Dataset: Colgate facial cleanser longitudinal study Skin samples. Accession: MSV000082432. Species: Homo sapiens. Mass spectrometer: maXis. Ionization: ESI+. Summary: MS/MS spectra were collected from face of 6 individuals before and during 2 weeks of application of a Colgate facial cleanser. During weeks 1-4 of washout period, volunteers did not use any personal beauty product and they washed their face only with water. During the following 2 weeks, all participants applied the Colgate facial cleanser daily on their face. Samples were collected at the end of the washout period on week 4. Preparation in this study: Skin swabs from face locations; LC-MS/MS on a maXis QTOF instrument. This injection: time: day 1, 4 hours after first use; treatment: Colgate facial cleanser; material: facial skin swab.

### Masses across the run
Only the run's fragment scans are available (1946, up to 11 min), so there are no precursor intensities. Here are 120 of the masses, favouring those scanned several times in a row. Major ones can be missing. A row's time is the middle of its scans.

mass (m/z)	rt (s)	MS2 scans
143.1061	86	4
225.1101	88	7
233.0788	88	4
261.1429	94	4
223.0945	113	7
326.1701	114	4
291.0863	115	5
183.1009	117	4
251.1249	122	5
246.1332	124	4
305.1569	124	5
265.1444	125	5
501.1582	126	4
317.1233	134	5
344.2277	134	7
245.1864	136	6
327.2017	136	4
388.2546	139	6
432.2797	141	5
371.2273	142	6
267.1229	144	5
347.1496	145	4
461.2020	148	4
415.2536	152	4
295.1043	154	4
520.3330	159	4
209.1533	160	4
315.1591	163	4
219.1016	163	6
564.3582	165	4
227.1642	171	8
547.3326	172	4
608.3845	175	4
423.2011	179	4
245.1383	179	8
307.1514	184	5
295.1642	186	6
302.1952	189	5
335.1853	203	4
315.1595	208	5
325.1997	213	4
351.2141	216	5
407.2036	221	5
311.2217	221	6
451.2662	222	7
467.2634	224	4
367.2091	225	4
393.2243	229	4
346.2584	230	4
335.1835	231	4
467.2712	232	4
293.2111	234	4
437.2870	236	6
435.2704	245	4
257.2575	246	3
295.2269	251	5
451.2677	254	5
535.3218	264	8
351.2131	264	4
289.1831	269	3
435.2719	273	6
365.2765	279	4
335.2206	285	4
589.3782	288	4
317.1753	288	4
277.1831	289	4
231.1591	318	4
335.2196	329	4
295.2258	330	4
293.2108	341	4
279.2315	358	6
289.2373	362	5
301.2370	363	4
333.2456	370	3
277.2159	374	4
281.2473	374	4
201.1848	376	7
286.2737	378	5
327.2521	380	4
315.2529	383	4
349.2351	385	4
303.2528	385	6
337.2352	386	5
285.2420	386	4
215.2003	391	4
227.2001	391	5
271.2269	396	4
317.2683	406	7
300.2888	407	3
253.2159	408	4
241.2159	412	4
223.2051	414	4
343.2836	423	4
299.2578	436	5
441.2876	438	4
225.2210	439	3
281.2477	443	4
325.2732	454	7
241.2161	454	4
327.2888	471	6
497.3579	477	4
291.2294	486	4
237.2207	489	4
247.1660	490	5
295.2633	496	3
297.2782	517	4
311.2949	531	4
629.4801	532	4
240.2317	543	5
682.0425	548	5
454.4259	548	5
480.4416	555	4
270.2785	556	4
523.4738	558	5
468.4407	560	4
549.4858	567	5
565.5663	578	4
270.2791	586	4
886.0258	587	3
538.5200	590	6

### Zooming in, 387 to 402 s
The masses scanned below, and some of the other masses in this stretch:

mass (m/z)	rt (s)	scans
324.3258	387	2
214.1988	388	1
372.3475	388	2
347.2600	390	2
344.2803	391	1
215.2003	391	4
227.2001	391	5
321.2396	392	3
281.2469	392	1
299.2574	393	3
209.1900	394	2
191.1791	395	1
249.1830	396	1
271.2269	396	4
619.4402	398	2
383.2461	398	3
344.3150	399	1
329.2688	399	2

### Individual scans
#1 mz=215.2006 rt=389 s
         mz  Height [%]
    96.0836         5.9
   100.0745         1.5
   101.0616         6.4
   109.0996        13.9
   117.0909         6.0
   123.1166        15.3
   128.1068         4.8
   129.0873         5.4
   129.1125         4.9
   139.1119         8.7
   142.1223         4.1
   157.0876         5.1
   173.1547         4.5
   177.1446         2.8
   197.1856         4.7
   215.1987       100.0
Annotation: Best ion formula, uncertain: C13H27O2+.

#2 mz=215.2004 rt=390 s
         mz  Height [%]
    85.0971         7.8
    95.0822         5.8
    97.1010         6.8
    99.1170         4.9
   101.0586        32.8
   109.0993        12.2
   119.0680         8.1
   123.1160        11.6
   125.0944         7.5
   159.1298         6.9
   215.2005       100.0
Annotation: C13H27O2+; most likely C13H26O2 as [M+H]+. No structure assigned.

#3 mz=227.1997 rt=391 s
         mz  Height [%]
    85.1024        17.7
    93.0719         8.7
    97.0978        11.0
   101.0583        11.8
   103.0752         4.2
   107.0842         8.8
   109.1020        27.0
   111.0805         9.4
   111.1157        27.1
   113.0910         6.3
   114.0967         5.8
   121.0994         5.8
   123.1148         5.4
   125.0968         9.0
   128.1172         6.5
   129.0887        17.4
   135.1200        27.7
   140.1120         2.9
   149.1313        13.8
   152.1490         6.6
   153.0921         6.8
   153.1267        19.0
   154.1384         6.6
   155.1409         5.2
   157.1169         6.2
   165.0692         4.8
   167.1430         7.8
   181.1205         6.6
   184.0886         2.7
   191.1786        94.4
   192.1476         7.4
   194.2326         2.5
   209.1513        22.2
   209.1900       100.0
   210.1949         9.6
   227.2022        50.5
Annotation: Tentatively delta-Tetradecalactone, CCCCCCCCCC1CCCC(=O)O1 or a related isomer (C14H26O2, [M+H]+). Confidence 0.51.
Fragment ions: 85.1024 C6H13+; 101.0583 C5H9O2+; 103.0752 C5H11O2+; 107.0842 C8H11+; 109.1020 C8H13+; 111.0805 C7H11O+; 111.1157 C8H15+; 125.0968 C8H13O+; 149.1313 C11H17+; 153.1267 C10H17O+ (loss of C4H10O); 167.1430 C11H19O+ (loss of C3H8O); 191.1786 C14H23+ (loss of 2 H2O); 209.1900 C14H25O+ (loss of H2O); 227.2022 precursor
Chance of each structure for C14H26O2 [M+H]+: delta-Tetradecalactone, CCCCCCCCCC1CCCC(=O)O1 36%; gamma-Tetradecalactone, CCCCCCCCCCC1CCC(=O)O1 7%; 8-heptyloxocan-2-one, CCCCCCCC1CCCCCC(=O)O1 4%; other 53%

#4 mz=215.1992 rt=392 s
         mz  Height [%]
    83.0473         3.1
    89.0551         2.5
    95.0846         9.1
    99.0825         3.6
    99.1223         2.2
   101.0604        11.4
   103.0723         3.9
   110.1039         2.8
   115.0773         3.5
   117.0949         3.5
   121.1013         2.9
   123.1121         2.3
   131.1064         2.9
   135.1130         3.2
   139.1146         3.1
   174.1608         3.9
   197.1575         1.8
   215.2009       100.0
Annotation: C13H27O2+; most likely C13H26O2 as [M+H]+. No structure assigned.

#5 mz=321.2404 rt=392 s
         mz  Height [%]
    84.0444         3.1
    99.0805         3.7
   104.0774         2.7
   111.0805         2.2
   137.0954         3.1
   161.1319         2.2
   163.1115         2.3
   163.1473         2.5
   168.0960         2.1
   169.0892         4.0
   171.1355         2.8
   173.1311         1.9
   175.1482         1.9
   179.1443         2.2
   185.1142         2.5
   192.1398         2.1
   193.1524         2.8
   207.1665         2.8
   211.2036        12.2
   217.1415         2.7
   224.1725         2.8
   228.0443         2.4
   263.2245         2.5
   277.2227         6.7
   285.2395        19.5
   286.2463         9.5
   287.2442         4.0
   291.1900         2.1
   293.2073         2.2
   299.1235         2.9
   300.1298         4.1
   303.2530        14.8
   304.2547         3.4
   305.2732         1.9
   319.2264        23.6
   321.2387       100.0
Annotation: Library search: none. No formula scored well. Fragments with one fitting formula: 161.1319 C12H17+, 84.0444 C4H6NO+.

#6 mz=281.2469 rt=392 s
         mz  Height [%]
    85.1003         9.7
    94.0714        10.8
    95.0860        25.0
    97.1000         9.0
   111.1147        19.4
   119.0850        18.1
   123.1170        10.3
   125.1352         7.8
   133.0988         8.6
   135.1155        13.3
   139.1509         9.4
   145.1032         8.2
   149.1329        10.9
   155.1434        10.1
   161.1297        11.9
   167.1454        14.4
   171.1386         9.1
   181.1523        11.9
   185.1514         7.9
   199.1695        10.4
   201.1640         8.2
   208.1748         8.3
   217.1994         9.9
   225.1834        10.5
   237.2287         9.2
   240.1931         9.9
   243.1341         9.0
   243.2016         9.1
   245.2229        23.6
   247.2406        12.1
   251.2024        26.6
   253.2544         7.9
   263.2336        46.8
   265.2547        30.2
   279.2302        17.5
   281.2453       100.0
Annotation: The ion is C18H33O2+.

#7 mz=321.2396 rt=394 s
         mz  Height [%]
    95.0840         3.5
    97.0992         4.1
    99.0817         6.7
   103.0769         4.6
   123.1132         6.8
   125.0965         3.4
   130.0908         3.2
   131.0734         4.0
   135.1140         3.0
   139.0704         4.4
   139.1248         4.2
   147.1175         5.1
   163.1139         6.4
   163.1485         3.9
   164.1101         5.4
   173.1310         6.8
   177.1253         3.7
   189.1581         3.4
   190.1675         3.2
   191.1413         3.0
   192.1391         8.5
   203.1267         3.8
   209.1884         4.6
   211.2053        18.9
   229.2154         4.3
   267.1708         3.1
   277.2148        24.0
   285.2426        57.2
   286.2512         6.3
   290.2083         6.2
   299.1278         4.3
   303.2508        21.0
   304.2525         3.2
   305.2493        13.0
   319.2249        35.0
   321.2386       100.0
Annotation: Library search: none. Ranked ion formulas (unconfirmed): C20H33O3+ 0.31.

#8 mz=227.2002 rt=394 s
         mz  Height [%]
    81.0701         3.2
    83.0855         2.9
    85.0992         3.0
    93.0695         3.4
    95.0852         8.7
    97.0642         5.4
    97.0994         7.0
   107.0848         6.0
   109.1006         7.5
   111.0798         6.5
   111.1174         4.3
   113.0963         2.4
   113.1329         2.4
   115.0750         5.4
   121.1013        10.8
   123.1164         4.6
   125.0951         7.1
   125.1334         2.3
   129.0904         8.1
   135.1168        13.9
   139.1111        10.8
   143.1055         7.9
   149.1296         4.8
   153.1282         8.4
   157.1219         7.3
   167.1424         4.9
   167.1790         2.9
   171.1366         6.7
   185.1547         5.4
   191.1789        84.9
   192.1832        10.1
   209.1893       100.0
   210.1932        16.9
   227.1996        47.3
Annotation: Tentatively delta-Tetradecalactone, CCCCCCCCCC1CCCC(=O)O1 or a related isomer (C14H26O2, [M+H]+). Confidence 0.51. Likely class: Lactones.
Fragment ions: 95.0852 C7H11+; 97.0642 C6H9O+; 107.0848 C8H11+; 109.1006 C8H13+; 111.0798 C7H11O+; 111.1174 C8H15+; 115.0750 C6H11O2+; 121.1013 C9H13+; 123.1164 C9H15+; 125.0951 C8H13O+; 129.0904 C7H13O2+ (loss of C7H14); 139.1111 C9H15O+ (loss of C5H12O); 143.1055 C8H15O2+ (loss of C6H12); 153.1282 C10H17O+ (loss of C4H10O); 157.1219 C9H17O2+ (loss of C5H10); 167.1424 C11H19O+ (loss of C3H8O); 171.1366 C10H19O2+ (loss of C4H8); 185.1547 C11H21O2+ (loss of C3H6); 191.1789 C14H23+ (loss of 2 H2O); 209.1893 C14H25O+ (loss of H2O); 227.1996 precursor
Chance of each structure for C14H26O2 [M+H]+: delta-Tetradecalactone, CCCCCCCCCC1CCCC(=O)O1 36%; gamma-Tetradecalactone, CCCCCCCCCCC1CCC(=O)O1 7%; 8-heptyloxocan-2-one, CCCCCCCC1CCCCCC(=O)O1 4%; other 53%

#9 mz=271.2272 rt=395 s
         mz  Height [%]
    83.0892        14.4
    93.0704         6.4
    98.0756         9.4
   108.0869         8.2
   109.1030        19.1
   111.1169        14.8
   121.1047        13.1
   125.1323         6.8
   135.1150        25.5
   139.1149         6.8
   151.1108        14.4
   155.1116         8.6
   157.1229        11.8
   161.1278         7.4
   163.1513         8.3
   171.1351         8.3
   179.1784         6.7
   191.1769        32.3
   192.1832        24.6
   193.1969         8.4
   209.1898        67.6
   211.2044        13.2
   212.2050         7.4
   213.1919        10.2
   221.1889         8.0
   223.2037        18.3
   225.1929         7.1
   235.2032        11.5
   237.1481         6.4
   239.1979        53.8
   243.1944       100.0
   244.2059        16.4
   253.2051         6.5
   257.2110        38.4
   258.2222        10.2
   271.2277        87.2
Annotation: Best ion formula, uncertain: C16H31O3+. Confidence 0.63.
Fragment ions: 93.0704 C7H9+; 111.1169 C8H15+; 125.1323 C9H17+; 157.1229 C9H17O2+; 179.1784 C13H23+ (loss of C3H8O3); 209.1898 C14H25O+ (loss of C2H6O2); 211.2044 C14H27O+ (loss of C2H4O2); 221.1889 C15H25O+; 223.2037 C15H27O+ (loss of CH4O2); 243.1944 C14H27O3+ (loss of C2H4); 257.2110 C15H29O3+ (loss of CH2); 271.2277 precursor
Chance of each structure for C16H30O3 [M+H]+: ethyl 3-oxotetradecanoate, CCCCCCCCCCCC(=O)CC(=O)OCC 14%; 8-cyclopropyl-3-(methoxymethoxy)-4,6,7-trimethyloctan-2-one, COCOC(C(C)=O)C(C)CC(C)C(C)CC1CC1 7%; other 79%

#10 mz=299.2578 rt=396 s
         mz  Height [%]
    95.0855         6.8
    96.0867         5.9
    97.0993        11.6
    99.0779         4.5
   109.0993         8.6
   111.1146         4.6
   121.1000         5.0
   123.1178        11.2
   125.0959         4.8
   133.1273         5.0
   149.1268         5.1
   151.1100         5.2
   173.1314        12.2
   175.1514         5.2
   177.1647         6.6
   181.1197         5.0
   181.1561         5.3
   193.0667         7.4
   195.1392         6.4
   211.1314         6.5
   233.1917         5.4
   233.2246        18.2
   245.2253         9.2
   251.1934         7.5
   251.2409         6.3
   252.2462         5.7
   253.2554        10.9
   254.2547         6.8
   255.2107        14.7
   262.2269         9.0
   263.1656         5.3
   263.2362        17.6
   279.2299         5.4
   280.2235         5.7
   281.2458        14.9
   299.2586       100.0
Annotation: The ion is C18H35O3+.

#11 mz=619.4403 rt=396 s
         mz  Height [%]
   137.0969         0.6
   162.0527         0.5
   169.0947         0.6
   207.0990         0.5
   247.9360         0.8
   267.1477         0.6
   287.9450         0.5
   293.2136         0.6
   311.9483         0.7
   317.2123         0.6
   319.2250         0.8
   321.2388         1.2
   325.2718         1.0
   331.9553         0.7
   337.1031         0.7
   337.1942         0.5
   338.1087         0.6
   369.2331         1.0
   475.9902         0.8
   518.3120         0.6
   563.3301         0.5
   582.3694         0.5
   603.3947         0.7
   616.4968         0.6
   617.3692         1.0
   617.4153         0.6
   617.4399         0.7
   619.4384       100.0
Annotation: The ion is C31H64NaO10+. This ion alone may not settle the call.

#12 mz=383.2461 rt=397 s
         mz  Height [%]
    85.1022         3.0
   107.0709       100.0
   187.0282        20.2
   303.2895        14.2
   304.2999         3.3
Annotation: Likely 2-(2-tetradecoxyethoxy)ethyl hydrogen sulfate, CCCCCCCCCCCCCCOCCOCCOS(=O)(=O)O or a close isomer (C18H38O6S, [M+H]+). Confidence 0.75. Likely class: Organic sulfuric acids and derivatives.
Fragment ions: 107.0709 C4H11O3+; 187.0282 C4H11O6S+; 303.2895 C18H39O3+ (loss of SO3)

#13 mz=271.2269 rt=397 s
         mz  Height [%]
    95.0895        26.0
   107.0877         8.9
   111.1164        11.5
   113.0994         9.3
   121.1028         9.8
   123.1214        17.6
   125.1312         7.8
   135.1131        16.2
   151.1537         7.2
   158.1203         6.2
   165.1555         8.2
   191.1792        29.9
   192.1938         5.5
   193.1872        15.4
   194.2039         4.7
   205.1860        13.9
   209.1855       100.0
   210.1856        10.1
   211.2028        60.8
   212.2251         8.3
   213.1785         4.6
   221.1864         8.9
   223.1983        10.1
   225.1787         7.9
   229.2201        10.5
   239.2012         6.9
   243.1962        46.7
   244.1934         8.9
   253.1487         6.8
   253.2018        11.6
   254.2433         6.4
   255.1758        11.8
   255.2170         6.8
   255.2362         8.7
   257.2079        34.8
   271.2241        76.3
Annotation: Best ion formula, uncertain: C16H31O3+. Some main peaks are unassigned, so the spectrum may be mixed.

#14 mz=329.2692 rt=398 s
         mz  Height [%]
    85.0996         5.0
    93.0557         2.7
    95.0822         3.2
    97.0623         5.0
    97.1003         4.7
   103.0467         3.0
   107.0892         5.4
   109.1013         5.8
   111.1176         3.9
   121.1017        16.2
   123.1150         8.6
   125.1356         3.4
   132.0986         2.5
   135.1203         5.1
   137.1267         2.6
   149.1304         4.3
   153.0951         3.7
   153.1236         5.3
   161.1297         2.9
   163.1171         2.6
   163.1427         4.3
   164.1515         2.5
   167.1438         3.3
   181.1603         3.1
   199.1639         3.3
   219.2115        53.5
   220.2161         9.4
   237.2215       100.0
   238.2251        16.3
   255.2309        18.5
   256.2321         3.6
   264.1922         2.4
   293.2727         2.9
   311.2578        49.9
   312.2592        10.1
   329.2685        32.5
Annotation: Probably MG 16:1, C19H36O4, as [M+H]+. Confidence 0.76.
Fragment ions: 97.1003 C7H13+; 109.1013 C8H13+; 121.1017 C9H13+; 219.2115 C16H27+; 237.2215 C16H29O+ (loss of C3H8O3); 255.2309 C16H31O2+ (loss of C3H6O2); 311.2578 C19H35O3+ (loss of H2O); 329.2685 precursor

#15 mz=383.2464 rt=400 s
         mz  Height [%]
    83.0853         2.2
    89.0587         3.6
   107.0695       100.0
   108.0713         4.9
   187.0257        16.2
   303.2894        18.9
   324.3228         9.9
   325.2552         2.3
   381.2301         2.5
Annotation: Likely 2-(2-tetradecoxyethoxy)ethyl hydrogen sulfate, CCCCCCCCCCCCCCOCCOCCOS(=O)(=O)O or a close isomer (C18H38O6S, [M+H]+). Confidence 0.74. Likely class: Organic sulfuric acids and derivatives.
Fragment ions: 107.0695 C4H11O3+; 187.0257 C4H11O6S+; 303.2894 C18H39O3+ (loss of SO3)

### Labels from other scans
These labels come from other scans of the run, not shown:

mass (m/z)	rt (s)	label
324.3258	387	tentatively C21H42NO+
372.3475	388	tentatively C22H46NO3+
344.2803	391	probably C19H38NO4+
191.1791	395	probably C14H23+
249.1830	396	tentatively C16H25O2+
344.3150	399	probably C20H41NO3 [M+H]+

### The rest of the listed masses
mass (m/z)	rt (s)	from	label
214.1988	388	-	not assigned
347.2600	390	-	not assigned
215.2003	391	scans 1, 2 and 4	probably C13H26O2 [M+H]+
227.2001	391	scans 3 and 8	tentatively delta-Tetradecalactone or an isomer, C14H26O2 [M+H]+
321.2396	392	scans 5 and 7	not assigned
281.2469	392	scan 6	probably C18H33O2+
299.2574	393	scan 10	probably C18H35O3+
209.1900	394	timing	probably [M+H-H2O]+ of the molecule that gives 227.2001 (tentatively delta-Tetradecalactone or an isomer)
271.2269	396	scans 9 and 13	tentatively C16H31O3+
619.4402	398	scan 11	probably C31H64NaO10+
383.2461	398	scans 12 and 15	likely 2-(2-tetradecoxyethoxy)ethyl hydrogen sulfate or an isomer, C18H38O6S [M+H]+, usually a lab contaminant
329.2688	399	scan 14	likely MG 16:1, C19H36O4 [M+H]+

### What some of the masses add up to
- At 391 s, 2 masses probably come from one molecule, tentatively delta-Tetradecalactone or an isomer (C14H26O2): 227.2001 [M+H]+ and 209.1900 [M+H-H2O]+.